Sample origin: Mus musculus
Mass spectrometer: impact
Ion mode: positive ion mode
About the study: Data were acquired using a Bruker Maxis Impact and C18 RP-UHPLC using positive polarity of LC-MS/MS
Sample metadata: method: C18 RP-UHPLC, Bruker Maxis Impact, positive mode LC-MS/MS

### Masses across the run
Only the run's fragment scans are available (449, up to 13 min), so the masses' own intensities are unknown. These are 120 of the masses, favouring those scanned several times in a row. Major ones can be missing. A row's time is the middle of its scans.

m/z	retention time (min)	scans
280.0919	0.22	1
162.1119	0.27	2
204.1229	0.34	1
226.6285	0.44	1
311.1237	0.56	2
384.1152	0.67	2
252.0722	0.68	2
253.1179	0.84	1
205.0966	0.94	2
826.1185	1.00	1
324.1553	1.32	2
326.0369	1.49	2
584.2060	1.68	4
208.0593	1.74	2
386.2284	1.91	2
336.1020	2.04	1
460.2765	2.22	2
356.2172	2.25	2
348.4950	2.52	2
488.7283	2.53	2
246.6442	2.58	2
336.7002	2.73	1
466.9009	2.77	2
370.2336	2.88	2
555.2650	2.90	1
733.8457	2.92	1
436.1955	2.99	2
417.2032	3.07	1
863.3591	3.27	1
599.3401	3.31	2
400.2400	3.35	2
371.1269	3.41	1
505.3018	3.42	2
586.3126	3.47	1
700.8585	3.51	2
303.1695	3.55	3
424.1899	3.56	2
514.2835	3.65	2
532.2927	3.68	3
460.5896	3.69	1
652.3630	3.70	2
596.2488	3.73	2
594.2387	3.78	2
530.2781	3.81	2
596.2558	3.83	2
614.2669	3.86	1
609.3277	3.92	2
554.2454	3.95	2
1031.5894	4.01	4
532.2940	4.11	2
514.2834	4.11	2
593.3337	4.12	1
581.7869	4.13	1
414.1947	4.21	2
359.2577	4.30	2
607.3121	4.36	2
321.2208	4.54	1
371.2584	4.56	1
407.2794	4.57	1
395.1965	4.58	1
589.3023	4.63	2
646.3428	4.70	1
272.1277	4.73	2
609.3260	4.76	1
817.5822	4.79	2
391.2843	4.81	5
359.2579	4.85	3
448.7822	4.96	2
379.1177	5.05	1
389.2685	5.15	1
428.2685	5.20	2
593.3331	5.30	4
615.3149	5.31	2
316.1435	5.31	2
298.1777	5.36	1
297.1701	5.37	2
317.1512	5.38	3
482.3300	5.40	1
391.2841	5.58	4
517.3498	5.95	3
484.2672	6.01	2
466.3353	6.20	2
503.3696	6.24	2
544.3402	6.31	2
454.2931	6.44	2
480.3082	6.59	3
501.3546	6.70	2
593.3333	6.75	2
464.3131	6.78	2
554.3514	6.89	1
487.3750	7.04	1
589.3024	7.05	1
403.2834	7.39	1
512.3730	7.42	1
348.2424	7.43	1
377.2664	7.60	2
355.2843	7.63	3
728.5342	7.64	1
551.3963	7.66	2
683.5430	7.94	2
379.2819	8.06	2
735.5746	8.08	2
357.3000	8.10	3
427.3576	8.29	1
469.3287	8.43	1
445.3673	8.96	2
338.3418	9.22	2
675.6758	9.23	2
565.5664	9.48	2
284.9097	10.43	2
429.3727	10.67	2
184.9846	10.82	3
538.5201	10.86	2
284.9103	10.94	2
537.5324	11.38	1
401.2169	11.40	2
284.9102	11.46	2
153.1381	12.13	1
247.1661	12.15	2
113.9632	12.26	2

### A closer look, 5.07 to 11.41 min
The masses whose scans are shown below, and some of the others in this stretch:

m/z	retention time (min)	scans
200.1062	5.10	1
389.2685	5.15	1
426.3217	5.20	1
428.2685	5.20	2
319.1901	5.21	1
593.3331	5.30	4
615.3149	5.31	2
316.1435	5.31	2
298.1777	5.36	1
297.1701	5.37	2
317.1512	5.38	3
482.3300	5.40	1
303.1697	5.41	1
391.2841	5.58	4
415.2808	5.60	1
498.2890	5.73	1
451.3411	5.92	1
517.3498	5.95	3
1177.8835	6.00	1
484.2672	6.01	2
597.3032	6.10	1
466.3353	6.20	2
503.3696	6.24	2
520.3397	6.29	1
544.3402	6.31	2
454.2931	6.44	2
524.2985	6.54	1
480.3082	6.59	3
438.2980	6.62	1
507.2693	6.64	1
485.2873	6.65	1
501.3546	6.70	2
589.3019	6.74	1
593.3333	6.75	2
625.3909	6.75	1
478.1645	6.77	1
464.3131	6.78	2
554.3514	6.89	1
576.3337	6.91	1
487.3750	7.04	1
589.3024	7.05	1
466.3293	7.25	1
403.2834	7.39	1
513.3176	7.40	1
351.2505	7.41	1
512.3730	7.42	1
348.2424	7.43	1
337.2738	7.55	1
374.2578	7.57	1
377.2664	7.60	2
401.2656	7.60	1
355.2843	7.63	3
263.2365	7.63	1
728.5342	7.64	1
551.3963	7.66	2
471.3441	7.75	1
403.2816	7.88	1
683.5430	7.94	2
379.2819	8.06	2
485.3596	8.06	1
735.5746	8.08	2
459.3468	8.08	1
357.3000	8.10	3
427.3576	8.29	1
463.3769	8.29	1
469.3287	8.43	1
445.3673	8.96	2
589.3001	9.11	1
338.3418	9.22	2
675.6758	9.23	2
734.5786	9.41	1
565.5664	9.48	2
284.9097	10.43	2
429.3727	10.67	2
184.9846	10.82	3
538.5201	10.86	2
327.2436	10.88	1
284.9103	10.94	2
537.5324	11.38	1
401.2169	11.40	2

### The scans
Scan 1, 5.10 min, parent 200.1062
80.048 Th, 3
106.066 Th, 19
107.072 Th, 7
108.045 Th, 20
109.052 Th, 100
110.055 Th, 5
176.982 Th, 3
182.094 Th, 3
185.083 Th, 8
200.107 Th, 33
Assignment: Ion C13H14NO+, likely [M+H]+ of C13H13NO; structure open. Confidence 1.00. Class: Benzene and substituted derivatives.
Peak assignments:
  m/z 200.107 C13H14NO+ (precursor)
  m/z 109.052 C6H7NO+•
  m/z 108.045 C6H6NO+ loss of C7H8
  m/z 106.066 C7H8N+ loss of C6H6O

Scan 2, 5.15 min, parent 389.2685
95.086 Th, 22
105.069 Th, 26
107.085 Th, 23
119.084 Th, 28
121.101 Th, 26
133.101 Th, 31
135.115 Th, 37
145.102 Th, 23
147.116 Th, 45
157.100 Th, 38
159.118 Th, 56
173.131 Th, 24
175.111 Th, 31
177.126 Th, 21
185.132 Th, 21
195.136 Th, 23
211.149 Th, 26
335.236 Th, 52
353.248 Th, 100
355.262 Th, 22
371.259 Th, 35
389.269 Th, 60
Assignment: Ion formula C24H37O4+; adduct and structure open.

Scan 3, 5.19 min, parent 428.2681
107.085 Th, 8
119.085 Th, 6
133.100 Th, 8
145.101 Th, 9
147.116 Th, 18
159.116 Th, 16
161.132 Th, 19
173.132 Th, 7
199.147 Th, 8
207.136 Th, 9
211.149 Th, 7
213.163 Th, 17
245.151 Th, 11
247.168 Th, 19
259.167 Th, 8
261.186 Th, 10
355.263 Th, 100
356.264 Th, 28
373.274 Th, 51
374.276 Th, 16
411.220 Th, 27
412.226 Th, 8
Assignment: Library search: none. No formula scored well. Low-mass fragments fit 173.132 C13H17+, 161.132 C12H17+, 159.116 C12H15+, 147.116 C11H15+, 145.101 C11H13+, 133.100 C10H13+, 119.085 C9H11+, 107.085 C8H11+.

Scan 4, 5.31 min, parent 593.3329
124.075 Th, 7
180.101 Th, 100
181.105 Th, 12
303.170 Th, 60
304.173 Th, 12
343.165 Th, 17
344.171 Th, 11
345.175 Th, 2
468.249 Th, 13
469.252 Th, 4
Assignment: [M+H]+ of C33H44N4O6; best candidate, uncertain: Urobilinogen, CCC1=C(C)C(Cc2[nH]c(Cc3[nH]c(CC4NC(=O)C(C)=C4CC)c(C)c3CCC(=O)O)c(CCC(=O)O)c2C)NC1=O. Confidence 0.69. Class: Tetrapyrroles and derivatives.
Peak assignments:
  m/z 344.171 C19H24N2O4+•
  m/z 343.165 C19H23N2O4+
  m/z 303.170 C17H23N2O3+
  m/z 180.101 C10H14NO2+
  m/z 124.075 C7H10NO+
Chance of each structure for C33H44N4O6 [M+H]+:
  Urobilinogen, CCC1=C(C)C(Cc2[nH]c(Cc3[nH]c(CC4NC(=O)C(C)=C4CC)c(C)c3CCC(=O)O)c(CCC(=O)O)c2C)NC1=O, p=69%
  CCC1=C(C)C(Cc2[nH]c(Cc3[nH]c(CC4NC(=O)C(CC)=C4C)c(C)c3CCC(=O)O)c(CCC(=O)O)c2C)NC1=O, p=6%
  none of these, p=25%

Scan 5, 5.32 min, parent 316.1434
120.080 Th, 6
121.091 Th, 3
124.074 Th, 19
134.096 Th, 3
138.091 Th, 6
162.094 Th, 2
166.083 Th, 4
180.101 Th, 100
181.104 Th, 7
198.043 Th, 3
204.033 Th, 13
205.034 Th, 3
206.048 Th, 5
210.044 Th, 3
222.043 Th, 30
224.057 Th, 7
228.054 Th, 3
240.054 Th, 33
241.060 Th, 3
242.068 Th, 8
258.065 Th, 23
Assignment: Reads as calcium adduct ion (CaC13H26NO5+). Confidence 0.51.

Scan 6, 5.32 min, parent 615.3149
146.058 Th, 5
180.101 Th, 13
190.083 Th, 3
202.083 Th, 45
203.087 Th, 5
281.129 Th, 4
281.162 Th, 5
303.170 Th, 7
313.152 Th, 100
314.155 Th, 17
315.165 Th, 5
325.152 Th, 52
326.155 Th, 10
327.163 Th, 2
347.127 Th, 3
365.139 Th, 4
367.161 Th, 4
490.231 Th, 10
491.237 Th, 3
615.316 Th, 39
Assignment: Appears at about the same time as scan 4, and the two masses fit one molecule, C33H44N4O6, as [M+H]+ there and [M+Na]+ here. [M+Na]+ of C33H44N4O6; best candidate, uncertain: Urobilinogen, CCC1=C(C)C(Cc2[nH]c(Cc3[nH]c(CC4NC(=O)C(C)=C4CC)c(C)c3CCC(=O)O)c(CCC(=O)O)c2C)NC1=O. Confidence 0.56.
Peak assignments:
  m/z 615.316 C33H44N4NaO6+ (precursor)
  m/z 325.152 C17H22N2NaO3+
  m/z 315.165 C13H23N4O5+
  m/z 313.152 C16H22N2NaO3+
  m/z 281.162 C16H22N2NaO+
  m/z 202.083 C10H13NNaO2+
  m/z 180.101 C10H14NO2+
  m/z 146.058 C7H9NNaO+
Chance of each structure for C33H44N4O6 [M+Na]+:
  Urobilinogen, CCC1=C(C)C(Cc2[nH]c(Cc3[nH]c(CC4NC(=O)C(C)=C4CC)c(C)c3CCC(=O)O)c(CCC(=O)O)c2C)NC1=O, p=56%
  CCC1=C(C)C(Cc2[nH]c(Cc3[nH]c(CC4NC(=O)C(CC)=C4C)c(C)c3CCC(=O)O)c(CCC(=O)O)c2C)NC1=O, p=16%
  none of these, p=28%

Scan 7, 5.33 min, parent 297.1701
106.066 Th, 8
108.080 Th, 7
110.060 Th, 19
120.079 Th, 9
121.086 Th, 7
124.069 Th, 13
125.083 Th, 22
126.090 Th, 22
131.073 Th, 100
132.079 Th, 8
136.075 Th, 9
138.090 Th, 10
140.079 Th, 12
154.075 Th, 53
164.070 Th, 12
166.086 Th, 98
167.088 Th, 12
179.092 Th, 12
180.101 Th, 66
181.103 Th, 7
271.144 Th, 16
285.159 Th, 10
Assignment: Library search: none. No formula scored well. Low-mass fragments fit 136.075 C8H10NO+, 121.086 C5H13O3+, 110.060 C6H8NO+, 108.080 C7H10N+.

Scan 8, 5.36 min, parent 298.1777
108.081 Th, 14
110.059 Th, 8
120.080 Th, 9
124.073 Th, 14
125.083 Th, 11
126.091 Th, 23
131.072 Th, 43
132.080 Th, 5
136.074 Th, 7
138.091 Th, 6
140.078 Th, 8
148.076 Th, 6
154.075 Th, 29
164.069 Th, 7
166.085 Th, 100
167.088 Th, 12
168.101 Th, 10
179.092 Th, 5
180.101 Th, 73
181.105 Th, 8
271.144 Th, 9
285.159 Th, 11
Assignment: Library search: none. No formula scored well. Low-mass fragments fit 138.091 C8H12NO+, 126.091 C7H12NO+, 120.080 C8H10N+, 108.081 C7H10N+.

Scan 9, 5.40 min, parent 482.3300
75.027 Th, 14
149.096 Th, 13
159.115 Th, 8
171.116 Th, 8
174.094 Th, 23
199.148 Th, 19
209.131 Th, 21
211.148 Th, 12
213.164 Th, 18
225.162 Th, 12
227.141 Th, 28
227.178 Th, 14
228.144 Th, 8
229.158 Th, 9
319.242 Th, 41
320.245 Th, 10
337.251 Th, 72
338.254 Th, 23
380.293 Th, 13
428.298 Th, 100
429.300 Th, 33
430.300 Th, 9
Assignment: [M+H]+ of C27H47NO4S; best candidate, uncertain: CSCCNC(=O)CCC(C)C1CCC2C3C(O)CC4CC(O)CCC4(C)C3CC(O)C12C. Confidence 0.53.
Peak assignments:
  m/z 428.298 C27H42NOS+ loss of 3 H2O
  m/z 380.293 C26H38NO+
  m/z 337.251 C24H33O+
  m/z 319.242 C24H31+
  m/z 229.158 C16H21O+
  m/z 227.178 C17H23+
  m/z 227.141 C16H19O+
  m/z 225.162 C17H21+
  m/z 213.164 C16H21+
  m/z 211.148 C16H19+
  m/z 209.131 C16H17+
  m/z 199.148 C15H19+
  m/z 174.094 C8H16NOS+
  m/z 171.116 C13H15+
  m/z 159.115 C12H15+
  m/z 149.096 C10H13O+
  m/z 75.027 C3H7S+
Chance of each structure for C27H47NO4S [M+H]+:
  CSCCNC(=O)CCC(C)C1CCC2C3C(O)CC4CC(O)CCC4(C)C3CC(O)C12C, p=53%
  CSCCNC(=O)CCC(C)C1CCC2C3C(O)C(O)C4CC(O)CCC4(C)C3CCC12C, p=9%
  none of these, p=38%

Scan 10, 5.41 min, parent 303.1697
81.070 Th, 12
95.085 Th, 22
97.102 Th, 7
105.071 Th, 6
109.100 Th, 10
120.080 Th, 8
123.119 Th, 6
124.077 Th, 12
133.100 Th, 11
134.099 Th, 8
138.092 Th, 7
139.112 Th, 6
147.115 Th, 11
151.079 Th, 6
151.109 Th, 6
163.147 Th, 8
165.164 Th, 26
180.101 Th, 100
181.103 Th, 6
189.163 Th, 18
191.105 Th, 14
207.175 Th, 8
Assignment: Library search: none. Candidate ion formulas, none certain: C17H23N2O3+ 0.50. Low-mass fragments fit 165.164 C12H21+, 163.147 C12H19+, 139.112 C9H15O+, 120.080 C8H10N+, 97.102 C7H13+, 95.085 C7H11+, 81.070 C6H9+.

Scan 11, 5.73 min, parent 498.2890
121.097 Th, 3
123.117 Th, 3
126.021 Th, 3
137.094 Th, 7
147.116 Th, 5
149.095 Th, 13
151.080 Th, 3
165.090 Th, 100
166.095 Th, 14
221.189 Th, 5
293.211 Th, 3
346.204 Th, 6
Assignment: Ion formula C26H44NO6S+; adduct and structure open. Confidence 0.99. Class: Prenol lipids.
Peak assignments:
  m/z 346.204 C17H32NO4S+ loss of C9H12O2
  m/z 221.189 C15H25O+
  m/z 165.090 C10H13O2+
  m/z 149.095 C10H13O+
  m/z 147.116 C11H15+

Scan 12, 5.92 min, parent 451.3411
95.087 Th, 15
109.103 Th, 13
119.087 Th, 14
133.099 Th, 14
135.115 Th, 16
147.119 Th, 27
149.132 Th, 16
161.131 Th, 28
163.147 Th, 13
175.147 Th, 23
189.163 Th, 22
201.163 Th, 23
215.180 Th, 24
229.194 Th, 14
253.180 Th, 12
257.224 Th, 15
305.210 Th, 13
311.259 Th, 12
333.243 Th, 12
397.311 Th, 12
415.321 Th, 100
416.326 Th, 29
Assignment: Ion formula C27H47O5+; adduct and structure open.

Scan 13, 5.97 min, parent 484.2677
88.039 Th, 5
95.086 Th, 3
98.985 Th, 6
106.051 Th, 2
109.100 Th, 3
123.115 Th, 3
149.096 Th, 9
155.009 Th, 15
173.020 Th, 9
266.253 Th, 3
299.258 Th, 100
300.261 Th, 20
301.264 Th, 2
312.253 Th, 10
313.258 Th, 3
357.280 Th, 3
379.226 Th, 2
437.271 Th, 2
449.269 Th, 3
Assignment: Ion formula C21H43NO9P+; adduct and structure open. Confidence 1.00.
Peak assignments:
  m/z 312.253 C18H34NO3+ loss of C3H9O6P
  m/z 299.258 C18H35O3+ loss of C3H8NO6P
  m/z 173.020 C3H10O6P+
  m/z 155.009 C3H8O5P+
  m/z 149.096 C10H13O+
  m/z 88.039 C3H6NO2+

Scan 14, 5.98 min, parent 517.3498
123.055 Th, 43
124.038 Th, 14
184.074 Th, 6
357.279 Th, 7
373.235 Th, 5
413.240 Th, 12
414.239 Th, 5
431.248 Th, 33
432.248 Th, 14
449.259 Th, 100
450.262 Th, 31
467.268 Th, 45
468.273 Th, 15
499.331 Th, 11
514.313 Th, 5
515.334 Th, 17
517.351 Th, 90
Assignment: Best ion formula, uncertain: C29H50NaO6+. Some main peaks are unassigned, so the spectrum may be mixed.

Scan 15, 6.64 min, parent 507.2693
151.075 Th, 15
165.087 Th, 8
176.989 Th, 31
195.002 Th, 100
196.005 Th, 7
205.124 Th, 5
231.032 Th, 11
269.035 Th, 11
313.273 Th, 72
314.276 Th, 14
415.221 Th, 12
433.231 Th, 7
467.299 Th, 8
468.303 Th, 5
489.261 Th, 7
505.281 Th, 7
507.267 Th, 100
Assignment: Probably LPG 16:0, C22H45O9P, as [M+Na]+. Confidence 0.89.
Peak assignments:
  m/z 507.267 C22H45NaO9P+ (precursor)
  m/z 433.231 C19H39NaO7P+ loss of C3H6O2
  m/z 313.273 C19H37O3+ loss of C3H8NaO6P
  m/z 195.002 C3H9NaO6P+
  m/z 165.087 C8H14NaO2+
  m/z 151.075 C9H11O2+

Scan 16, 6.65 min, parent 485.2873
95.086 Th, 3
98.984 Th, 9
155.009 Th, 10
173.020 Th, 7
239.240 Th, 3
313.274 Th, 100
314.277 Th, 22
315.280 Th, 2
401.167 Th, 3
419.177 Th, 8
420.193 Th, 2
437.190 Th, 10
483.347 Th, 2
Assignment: Elutes with scan 15, and the two masses fit one molecule, C22H45O9P, as [M+Na]+ there and [M+H]+ here. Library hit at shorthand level: LPG 16:0 | C22H45O9P | [M+H]+.
Peak assignments:
  m/z 313.274 C19H37O3+ loss of C3H9O6P
  m/z 173.020 C3H10O6P+
  m/z 155.009 C3H8O5P+

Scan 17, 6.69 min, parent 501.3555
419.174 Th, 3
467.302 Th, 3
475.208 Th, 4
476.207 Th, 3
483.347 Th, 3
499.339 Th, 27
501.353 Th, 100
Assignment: Best ion formula, uncertain: C29H50NaO5+. This scan alone may not settle the call.

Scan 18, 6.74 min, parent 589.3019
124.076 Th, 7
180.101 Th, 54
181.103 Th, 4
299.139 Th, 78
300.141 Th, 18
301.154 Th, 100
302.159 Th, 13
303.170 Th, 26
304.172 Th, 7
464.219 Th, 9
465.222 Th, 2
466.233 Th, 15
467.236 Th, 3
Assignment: Tentatively C=CC1=C(C)C(Cc2[nH]c(Cc3[nH]c(C=C4NC(=O)C(C)=C4CC)c(C)c3CCC(=O)O)c(CCC(=O)O)c2C)NC1=O or a related isomer (C33H40N4O6, [M+H]+). Confidence 0.51.
Peak assignments:
  m/z 466.233 C26H32N3O5+ loss of C7H9NO
  m/z 464.219 C31H30NO3+
  m/z 303.170 C17H23N2O3+
  m/z 301.154 C17H21N2O3+
  m/z 299.139 C17H19N2O3+
  m/z 180.101 C10H14NO2+

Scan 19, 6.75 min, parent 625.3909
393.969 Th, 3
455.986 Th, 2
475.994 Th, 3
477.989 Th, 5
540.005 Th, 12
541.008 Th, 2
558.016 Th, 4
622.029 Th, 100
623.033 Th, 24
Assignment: Ion formula C32H58NaO10+; adduct and structure open. This ion alone may not settle the call. Some main peaks are unassigned, so the spectrum may be mixed.

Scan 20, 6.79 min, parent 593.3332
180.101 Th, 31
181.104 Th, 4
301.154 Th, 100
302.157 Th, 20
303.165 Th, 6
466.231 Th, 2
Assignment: Ion formula C33H45N4O6+; adduct and structure open. Confidence 1.00.
Peak assignments:
  m/z 303.165 C12H23N4O5+
  m/z 301.154 C17H21N2O3+
  m/z 180.101 C10H14NO2+

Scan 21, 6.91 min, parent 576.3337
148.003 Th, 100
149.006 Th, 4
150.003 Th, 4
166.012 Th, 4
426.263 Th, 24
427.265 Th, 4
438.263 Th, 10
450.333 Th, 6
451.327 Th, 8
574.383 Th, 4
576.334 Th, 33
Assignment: Ion C30H51NNaO6S+, likely [M+Na]+ of C30H51NO6S; structure open. Confidence 0.74. Class: Prenol lipids.
Peak assignments:
  m/z 576.334 C30H51NNaO6S+ (precursor)
  m/z 450.333 C28H45NNaO2+ loss of C2H6O4S
  m/z 438.263 C22H41NNaO4S+ loss of C8H10O2
  m/z 426.263 C21H41NNaO4S+ loss of C9H10O2
  m/z 150.003 C3H4NO6+
Chance of each structure for C30H51NO6S [M+Na]+:
  Cc1c(O)cc2c(c1C)OC(C)(CCCC(C)CCCC(C)CCCC(C)C(=O)NCCS(=O)(=O)O)CC2 (in silico), p=20%
  none of these, p=80%

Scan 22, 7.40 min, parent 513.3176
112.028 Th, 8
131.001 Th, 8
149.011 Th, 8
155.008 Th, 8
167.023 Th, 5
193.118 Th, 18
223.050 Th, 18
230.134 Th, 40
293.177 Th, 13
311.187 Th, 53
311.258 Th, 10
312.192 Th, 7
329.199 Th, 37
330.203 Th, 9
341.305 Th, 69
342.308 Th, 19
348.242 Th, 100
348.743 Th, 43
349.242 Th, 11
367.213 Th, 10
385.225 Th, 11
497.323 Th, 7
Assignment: Probably LPG 18:0, C24H49O9P, as [M+H]+.

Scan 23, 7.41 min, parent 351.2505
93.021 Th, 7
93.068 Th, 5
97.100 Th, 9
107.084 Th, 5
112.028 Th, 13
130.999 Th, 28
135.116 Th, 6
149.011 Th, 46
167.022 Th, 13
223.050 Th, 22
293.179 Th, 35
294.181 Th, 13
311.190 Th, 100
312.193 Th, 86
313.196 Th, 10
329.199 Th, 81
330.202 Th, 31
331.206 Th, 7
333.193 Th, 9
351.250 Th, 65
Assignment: Ion formula C19H36NaO4+; adduct and structure open. This ion alone may not settle the call. Some main peaks are unassigned, so the spectrum may be mixed.

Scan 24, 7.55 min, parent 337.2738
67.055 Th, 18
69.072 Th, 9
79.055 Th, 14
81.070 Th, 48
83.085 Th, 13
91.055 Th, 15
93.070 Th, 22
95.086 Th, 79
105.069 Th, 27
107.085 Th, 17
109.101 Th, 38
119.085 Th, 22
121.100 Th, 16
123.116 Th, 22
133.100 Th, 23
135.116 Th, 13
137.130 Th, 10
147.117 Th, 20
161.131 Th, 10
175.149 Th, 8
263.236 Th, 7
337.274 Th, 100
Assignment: Tentatively the lipid MG 18:2 (C21H38O4, [M+H-H2O]+). Confidence 0.58.
Peak assignments:
  m/z 337.274 C21H37O3+ (precursor)
  m/z 263.236 C18H31O+ loss of C3H6O2
  m/z 147.117 C11H15+ loss of C10H22O3
  m/z 135.116 C10H15+
  m/z 133.100 C10H13+
  m/z 123.116 C9H15+
  m/z 121.100 C9H13+
  m/z 119.085 C9H11+
  m/z 109.101 C8H13+
  m/z 107.085 C8H11+
  m/z 105.069 C8H9+
  m/z 95.086 C7H11+
  m/z 93.070 C7H9+
  m/z 83.085 C6H11+
  m/z 81.070 C6H9+
  m/z 79.055 C6H7+

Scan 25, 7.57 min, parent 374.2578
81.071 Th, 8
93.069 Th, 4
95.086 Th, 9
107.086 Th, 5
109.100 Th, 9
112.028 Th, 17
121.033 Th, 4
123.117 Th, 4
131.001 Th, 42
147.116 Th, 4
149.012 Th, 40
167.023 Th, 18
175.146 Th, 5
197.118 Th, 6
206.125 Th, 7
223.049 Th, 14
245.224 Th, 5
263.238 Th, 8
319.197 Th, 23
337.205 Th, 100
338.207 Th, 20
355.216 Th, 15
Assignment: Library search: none. No formula scored well. Low-mass fragments fit 109.100 C8H13+, 95.086 C7H11+.

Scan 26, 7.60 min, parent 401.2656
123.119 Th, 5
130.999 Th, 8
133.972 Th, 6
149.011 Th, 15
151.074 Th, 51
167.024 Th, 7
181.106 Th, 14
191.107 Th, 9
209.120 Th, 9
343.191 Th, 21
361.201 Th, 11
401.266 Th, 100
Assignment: Ion formula C23H38NaO4+; adduct and structure open. This ion alone may not settle the call.

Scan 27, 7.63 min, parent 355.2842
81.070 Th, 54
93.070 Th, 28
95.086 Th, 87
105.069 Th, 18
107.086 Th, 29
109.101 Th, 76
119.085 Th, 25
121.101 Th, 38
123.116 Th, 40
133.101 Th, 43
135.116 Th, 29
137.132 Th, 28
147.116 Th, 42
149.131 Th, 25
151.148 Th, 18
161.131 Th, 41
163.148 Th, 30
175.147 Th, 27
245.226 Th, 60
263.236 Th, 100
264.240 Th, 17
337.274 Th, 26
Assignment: Elutes with scan 24, and together they fit one molecule, C21H38O4, as [M+H-H2O]+ there and [M+H]+ here. So this ion is probably C21H39O4+.
Peak assignments:
  m/z 263.236 C18H31O+ loss of C3H8O3
  m/z 245.226 C18H29+
  m/z 175.147 C13H19+
  m/z 163.148 C12H19+ loss of C9H20O4
  m/z 161.131 C12H17+
  m/z 151.148 C11H19+
  m/z 149.131 C11H17+
  m/z 147.116 C11H15+
  m/z 137.132 C10H17+
  m/z 135.116 C10H15+
  m/z 133.101 C10H13+
  m/z 123.116 C9H15+
  m/z 121.101 C9H13+
  m/z 119.085 C9H11+
  m/z 109.101 C8H13+
  m/z 107.086 C8H11+
  m/z 105.069 C8H9+
  m/z 95.086 C7H11+
  m/z 93.070 C7H9+
  m/z 81.070 C6H9+

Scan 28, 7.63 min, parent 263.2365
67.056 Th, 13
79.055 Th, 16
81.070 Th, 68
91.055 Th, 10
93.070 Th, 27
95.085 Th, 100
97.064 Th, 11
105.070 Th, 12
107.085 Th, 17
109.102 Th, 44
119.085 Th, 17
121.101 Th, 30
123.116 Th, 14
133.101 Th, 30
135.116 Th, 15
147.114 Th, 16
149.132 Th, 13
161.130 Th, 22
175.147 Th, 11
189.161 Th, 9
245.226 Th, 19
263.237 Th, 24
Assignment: Ion formula C18H31O+; adduct and structure open. Confidence 1.00.
Peak assignments:
  m/z 263.237 C18H31O+ (precursor)
  m/z 245.226 C18H29+ loss of H2O
  m/z 175.147 C13H19+ loss of C5H12O
  m/z 149.132 C11H17+ loss of C7H14O
  m/z 135.116 C10H15+ loss of C8H16O
  m/z 133.101 C10H13+ loss of C8H18O
  m/z 123.116 C9H15+ loss of C9H16O
  m/z 121.101 C9H13+ loss of C9H18O
  m/z 119.085 C9H11+ loss of C9H20O
  m/z 107.085 C8H11+ loss of C10H20O
  m/z 105.070 C8H9+ loss of C10H22O
  m/z 97.064 C6H9O+ loss of C12H22
  m/z 95.085 C7H11+ loss of C11H20O
  m/z 93.070 C7H9+ loss of C11H22O
  m/z 91.055 C7H7+ loss of C11H24O
  m/z 81.070 C6H9+ loss of C12H22O

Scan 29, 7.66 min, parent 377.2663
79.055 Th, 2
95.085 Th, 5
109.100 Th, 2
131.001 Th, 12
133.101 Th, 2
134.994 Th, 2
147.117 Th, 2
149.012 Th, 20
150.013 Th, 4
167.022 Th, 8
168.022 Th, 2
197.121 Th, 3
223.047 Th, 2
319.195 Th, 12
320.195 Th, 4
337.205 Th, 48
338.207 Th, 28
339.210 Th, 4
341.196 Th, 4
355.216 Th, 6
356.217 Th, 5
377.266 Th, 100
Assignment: Appears at about the same time as scan 24, and the two masses fit one molecule, C21H38O4, as [M+H-H2O]+ there and [M+Na]+ here. So this ion is probably C21H38NaO4+.

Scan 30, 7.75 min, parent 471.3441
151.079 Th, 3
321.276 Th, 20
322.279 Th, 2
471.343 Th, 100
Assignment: Best ion formula, uncertain: C28H48NaO4+. This scan alone may not settle the call. Confidence 0.84.
Peak assignments:
  m/z 471.343 C28H48NaO4+ (precursor)
  m/z 321.276 C19H38NaO2+ loss of C9H10O2

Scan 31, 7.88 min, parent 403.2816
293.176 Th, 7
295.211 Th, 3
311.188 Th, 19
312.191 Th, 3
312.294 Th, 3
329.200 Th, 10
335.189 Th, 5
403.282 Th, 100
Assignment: Best ion formula, uncertain: C23H40NaO4+. This ion alone may not settle the call.

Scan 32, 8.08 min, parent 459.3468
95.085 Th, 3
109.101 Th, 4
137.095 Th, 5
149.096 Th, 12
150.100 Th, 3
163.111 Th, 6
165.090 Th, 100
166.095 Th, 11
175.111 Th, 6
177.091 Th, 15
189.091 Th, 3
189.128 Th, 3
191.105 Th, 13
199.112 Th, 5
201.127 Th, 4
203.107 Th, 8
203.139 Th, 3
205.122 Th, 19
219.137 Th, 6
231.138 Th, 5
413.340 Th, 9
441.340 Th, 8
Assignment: Ion formula C29H47O4+; adduct and structure open. Confidence 1.00. Class: Prenol lipids.
Peak assignments:
  m/z 413.340 C28H45O2+ loss of CH2O2
  m/z 219.137 C14H19O2+
  m/z 205.122 C13H17O2+
  m/z 203.107 C13H15O2+
  m/z 199.112 C14H15O+
  m/z 191.105 C12H15O2+
  m/z 177.091 C11H13O2+
  m/z 175.111 C12H15O+
  m/z 165.090 C10H13O2+
  m/z 163.111 C11H15O+
  m/z 149.096 C10H13O+
  m/z 137.095 C9H13O+
  m/z 109.101 C8H13+

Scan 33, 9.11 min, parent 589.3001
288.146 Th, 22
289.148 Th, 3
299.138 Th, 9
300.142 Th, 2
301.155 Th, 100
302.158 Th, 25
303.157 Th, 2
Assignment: Ion C33H41N4O6+, likely [M+H]+ of C33H40N4O6; structure open. Confidence 0.78.
Peak assignments:
  m/z 301.155 C17H21N2O3+
  m/z 299.138 C17H19N2O3+
  m/z 288.146 C16H20N2O3+•
Chance of each structure for C33H40N4O6 [M+H]+:
  CCC1=C(C)C(=Cc2[nH]c(Cc3[nH]c(C=C4NC(=O)C(CC)=C4C)c(C)c3CCC(=O)O)c(CCC(=O)O)c2C)NC1=O, p=25%
  CCC1=C(C)C(=Cc2[nH]c(Cc3[nH]c(C=C4NC(=O)C(C)=C4CC)c(C)c3CCC(=O)O)c(CCC(=O)O)c2C)NC1=O, p=20%
  CCC1=C(C)C(=O)N=C1Cc1[nH]c(Cc2[nH]c(CC3=NC(=O)C(C)=C3CC)c(C)c2CCC(=O)O)c(CCC(=O)O)c1C, p=6%
  CCC1=C(C)C(=O)NC1=Cc1[nH]c(Cc2[nH]c(CC3=NC(=O)C(C)=C3CC)c(CCC(=O)O)c2C)c(C)c1CCC(=O)O, p=4%
  none of these, p=45%

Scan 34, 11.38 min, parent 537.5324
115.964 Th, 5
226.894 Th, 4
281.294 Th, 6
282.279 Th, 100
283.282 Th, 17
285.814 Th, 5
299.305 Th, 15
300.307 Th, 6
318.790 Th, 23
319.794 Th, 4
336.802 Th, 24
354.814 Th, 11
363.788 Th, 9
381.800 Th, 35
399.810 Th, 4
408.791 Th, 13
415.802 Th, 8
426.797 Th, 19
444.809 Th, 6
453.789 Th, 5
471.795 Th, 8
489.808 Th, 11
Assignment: Tentatively N-[2-(hexadecanoylamino)ethyl]hexadecanamide, CCCCCCCCCCCCCCCC(=O)NCCNC(=O)CCCCCCCCCCCCCCC or a related isomer (C34H68N2O2, [M+H]+). Some main peaks are unassigned, so the spectrum may be mixed.

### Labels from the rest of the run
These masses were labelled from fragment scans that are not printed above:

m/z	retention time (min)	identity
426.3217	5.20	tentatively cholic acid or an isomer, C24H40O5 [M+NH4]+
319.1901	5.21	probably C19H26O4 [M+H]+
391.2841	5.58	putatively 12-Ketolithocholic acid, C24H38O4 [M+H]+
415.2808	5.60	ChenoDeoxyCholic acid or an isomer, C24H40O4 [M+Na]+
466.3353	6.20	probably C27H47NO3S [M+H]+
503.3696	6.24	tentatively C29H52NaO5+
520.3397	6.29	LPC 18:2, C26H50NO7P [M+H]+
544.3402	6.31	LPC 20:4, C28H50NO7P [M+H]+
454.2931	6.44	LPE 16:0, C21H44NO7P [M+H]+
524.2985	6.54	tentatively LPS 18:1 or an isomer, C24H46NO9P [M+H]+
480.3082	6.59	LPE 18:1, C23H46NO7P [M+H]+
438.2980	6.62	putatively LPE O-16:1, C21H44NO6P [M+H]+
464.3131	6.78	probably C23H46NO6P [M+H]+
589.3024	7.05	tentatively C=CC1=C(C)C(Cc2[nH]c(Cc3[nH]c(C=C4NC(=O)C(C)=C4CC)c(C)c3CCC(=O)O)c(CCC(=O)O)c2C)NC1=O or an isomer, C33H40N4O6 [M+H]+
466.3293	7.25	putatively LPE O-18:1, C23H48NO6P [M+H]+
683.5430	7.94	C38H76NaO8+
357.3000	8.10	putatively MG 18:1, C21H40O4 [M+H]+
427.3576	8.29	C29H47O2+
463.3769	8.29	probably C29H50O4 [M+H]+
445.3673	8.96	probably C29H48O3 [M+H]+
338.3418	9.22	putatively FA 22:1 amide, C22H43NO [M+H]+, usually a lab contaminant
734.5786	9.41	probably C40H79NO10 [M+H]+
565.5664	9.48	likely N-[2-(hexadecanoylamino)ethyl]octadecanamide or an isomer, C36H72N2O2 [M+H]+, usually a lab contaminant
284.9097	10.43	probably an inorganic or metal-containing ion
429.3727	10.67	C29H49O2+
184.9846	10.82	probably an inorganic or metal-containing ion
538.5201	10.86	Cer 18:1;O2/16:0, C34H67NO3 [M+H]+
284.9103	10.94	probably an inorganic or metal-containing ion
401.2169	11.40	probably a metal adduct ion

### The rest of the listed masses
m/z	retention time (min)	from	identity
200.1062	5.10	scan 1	probably C13H13NO [M+H]+
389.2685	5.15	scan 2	probably C24H37O4+
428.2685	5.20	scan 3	no label
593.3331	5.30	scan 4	tentatively Urobilinogen, C33H44N4O6 [M+H]+
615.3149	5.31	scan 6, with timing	probably [M+Na]+ of the molecule that gives 593.3331 (tentatively Urobilinogen)
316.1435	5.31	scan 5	probably a calcium adduct ion
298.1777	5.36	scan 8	no label
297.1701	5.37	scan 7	no label
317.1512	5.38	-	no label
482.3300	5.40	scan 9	tentatively CSCCNC(=O)CCC(C)C1CCC2C3C(O)CC4CC(O)CCC4(C)C3CC(O)C12C, C27H47NO4S [M+H]+
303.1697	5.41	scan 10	no label
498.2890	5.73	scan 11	C26H44NO6S+
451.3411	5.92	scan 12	probably C27H47O5+
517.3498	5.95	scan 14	tentatively C29H50NaO6+ (the spectrum may be mixed)
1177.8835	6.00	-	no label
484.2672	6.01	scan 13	C21H43NO9P+
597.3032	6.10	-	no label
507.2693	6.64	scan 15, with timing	probably [M+Na]+ of the molecule that gives 485.2873 (putatively LPG 16:0)
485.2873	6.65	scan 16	putatively LPG 16:0, C22H45O9P [M+H]+
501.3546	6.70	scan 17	tentatively C29H50NaO5+
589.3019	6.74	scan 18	tentatively C=CC1=C(C)C(Cc2[nH]c(Cc3[nH]c(C=C4NC(=O)C(C)=C4CC)c(C)c3CCC(=O)O)c(CCC(=O)O)c2C)NC1=O or an isomer, C33H40N4O6 [M+H]+
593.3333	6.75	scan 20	C33H45N4O6+
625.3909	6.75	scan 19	probably C32H58NaO10+ (the spectrum may be mixed)
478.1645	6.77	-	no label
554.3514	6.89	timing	probably [M+H]+ of the molecule that gives 576.3337 (C30H51NO6S)
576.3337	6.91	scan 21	probably C30H51NO6S [M+Na]+
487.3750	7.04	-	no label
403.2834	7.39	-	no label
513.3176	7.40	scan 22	likely LPG 18:0, C24H49O9P [M+H]+
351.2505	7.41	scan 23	probably C19H36NaO4+ (the spectrum may be mixed)
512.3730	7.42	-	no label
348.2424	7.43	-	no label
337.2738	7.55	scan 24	tentatively MG 18:2, C21H38O4 [M+H-H2O]+
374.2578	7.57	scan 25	no label
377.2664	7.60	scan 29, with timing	probably [M+Na]+ of the molecule that gives 337.2738 (tentatively MG 18:2)
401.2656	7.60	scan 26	probably C23H38NaO4+
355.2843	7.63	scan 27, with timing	probably [M+H]+ of the molecule that gives 337.2738 (tentatively MG 18:2)
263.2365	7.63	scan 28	C18H31O+
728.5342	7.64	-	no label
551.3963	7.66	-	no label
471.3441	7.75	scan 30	tentatively C28H48NaO4+
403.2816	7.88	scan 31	tentatively C23H40NaO4+
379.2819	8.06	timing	probably [M+Na]+ of the molecule that gives 357.3000 (putatively MG 18:1)
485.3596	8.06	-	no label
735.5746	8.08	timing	probably [2M+Na]+ of the molecule that gives 357.3000 (putatively MG 18:1)
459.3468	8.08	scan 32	C29H47O4+
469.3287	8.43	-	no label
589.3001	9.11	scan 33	probably C33H40N4O6 [M+H]+
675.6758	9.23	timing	probably [2M+H]+ of the molecule that gives 338.3418 (putatively FA 22:1 amide), usually a lab contaminant
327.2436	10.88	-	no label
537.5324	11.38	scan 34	tentatively N-[2-(hexadecanoylamino)ethyl]hexadecanamide or an isomer, C34H68N2O2 [M+H]+ (the spectrum may be mixed), usually a lab contaminant

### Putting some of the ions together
- At 5.30 min, 2 masses probably come from one molecule, tentatively Urobilinogen (C33H44N4O6): 593.3331 [M+H]+ and 615.3149 [M+Na]+.
- At 6.65 min, 2 masses probably come from one molecule, putatively LPG 16:0 (C22H45O9P): 485.2873 [M+H]+ and 507.2693 [M+Na]+.
- At 6.91 min, 2 masses probably come from one molecule, C30H51NO6S: 576.3337 [M+Na]+ and 554.3514 [M+H]+.
- At 7.55 min, 3 masses probably come from one molecule, tentatively MG 18:2 (C21H38O4): 337.2738 [M+H-H2O]+, 355.2843 [M+H]+ and 377.2664 [M+Na]+.
- At 8.10 min, 3 masses probably come from one molecule, putatively MG 18:1 (C21H40O4): 357.3000 [M+H]+, 379.2819 [M+Na]+ and 735.5746 [2M+Na]+.
- At 9.22 min, 2 masses probably come from one molecule, putatively FA 22:1 amide (C22H43NO), usually a lab contaminant: 338.3418 [M+H]+ and 675.6758 [2M+H]+.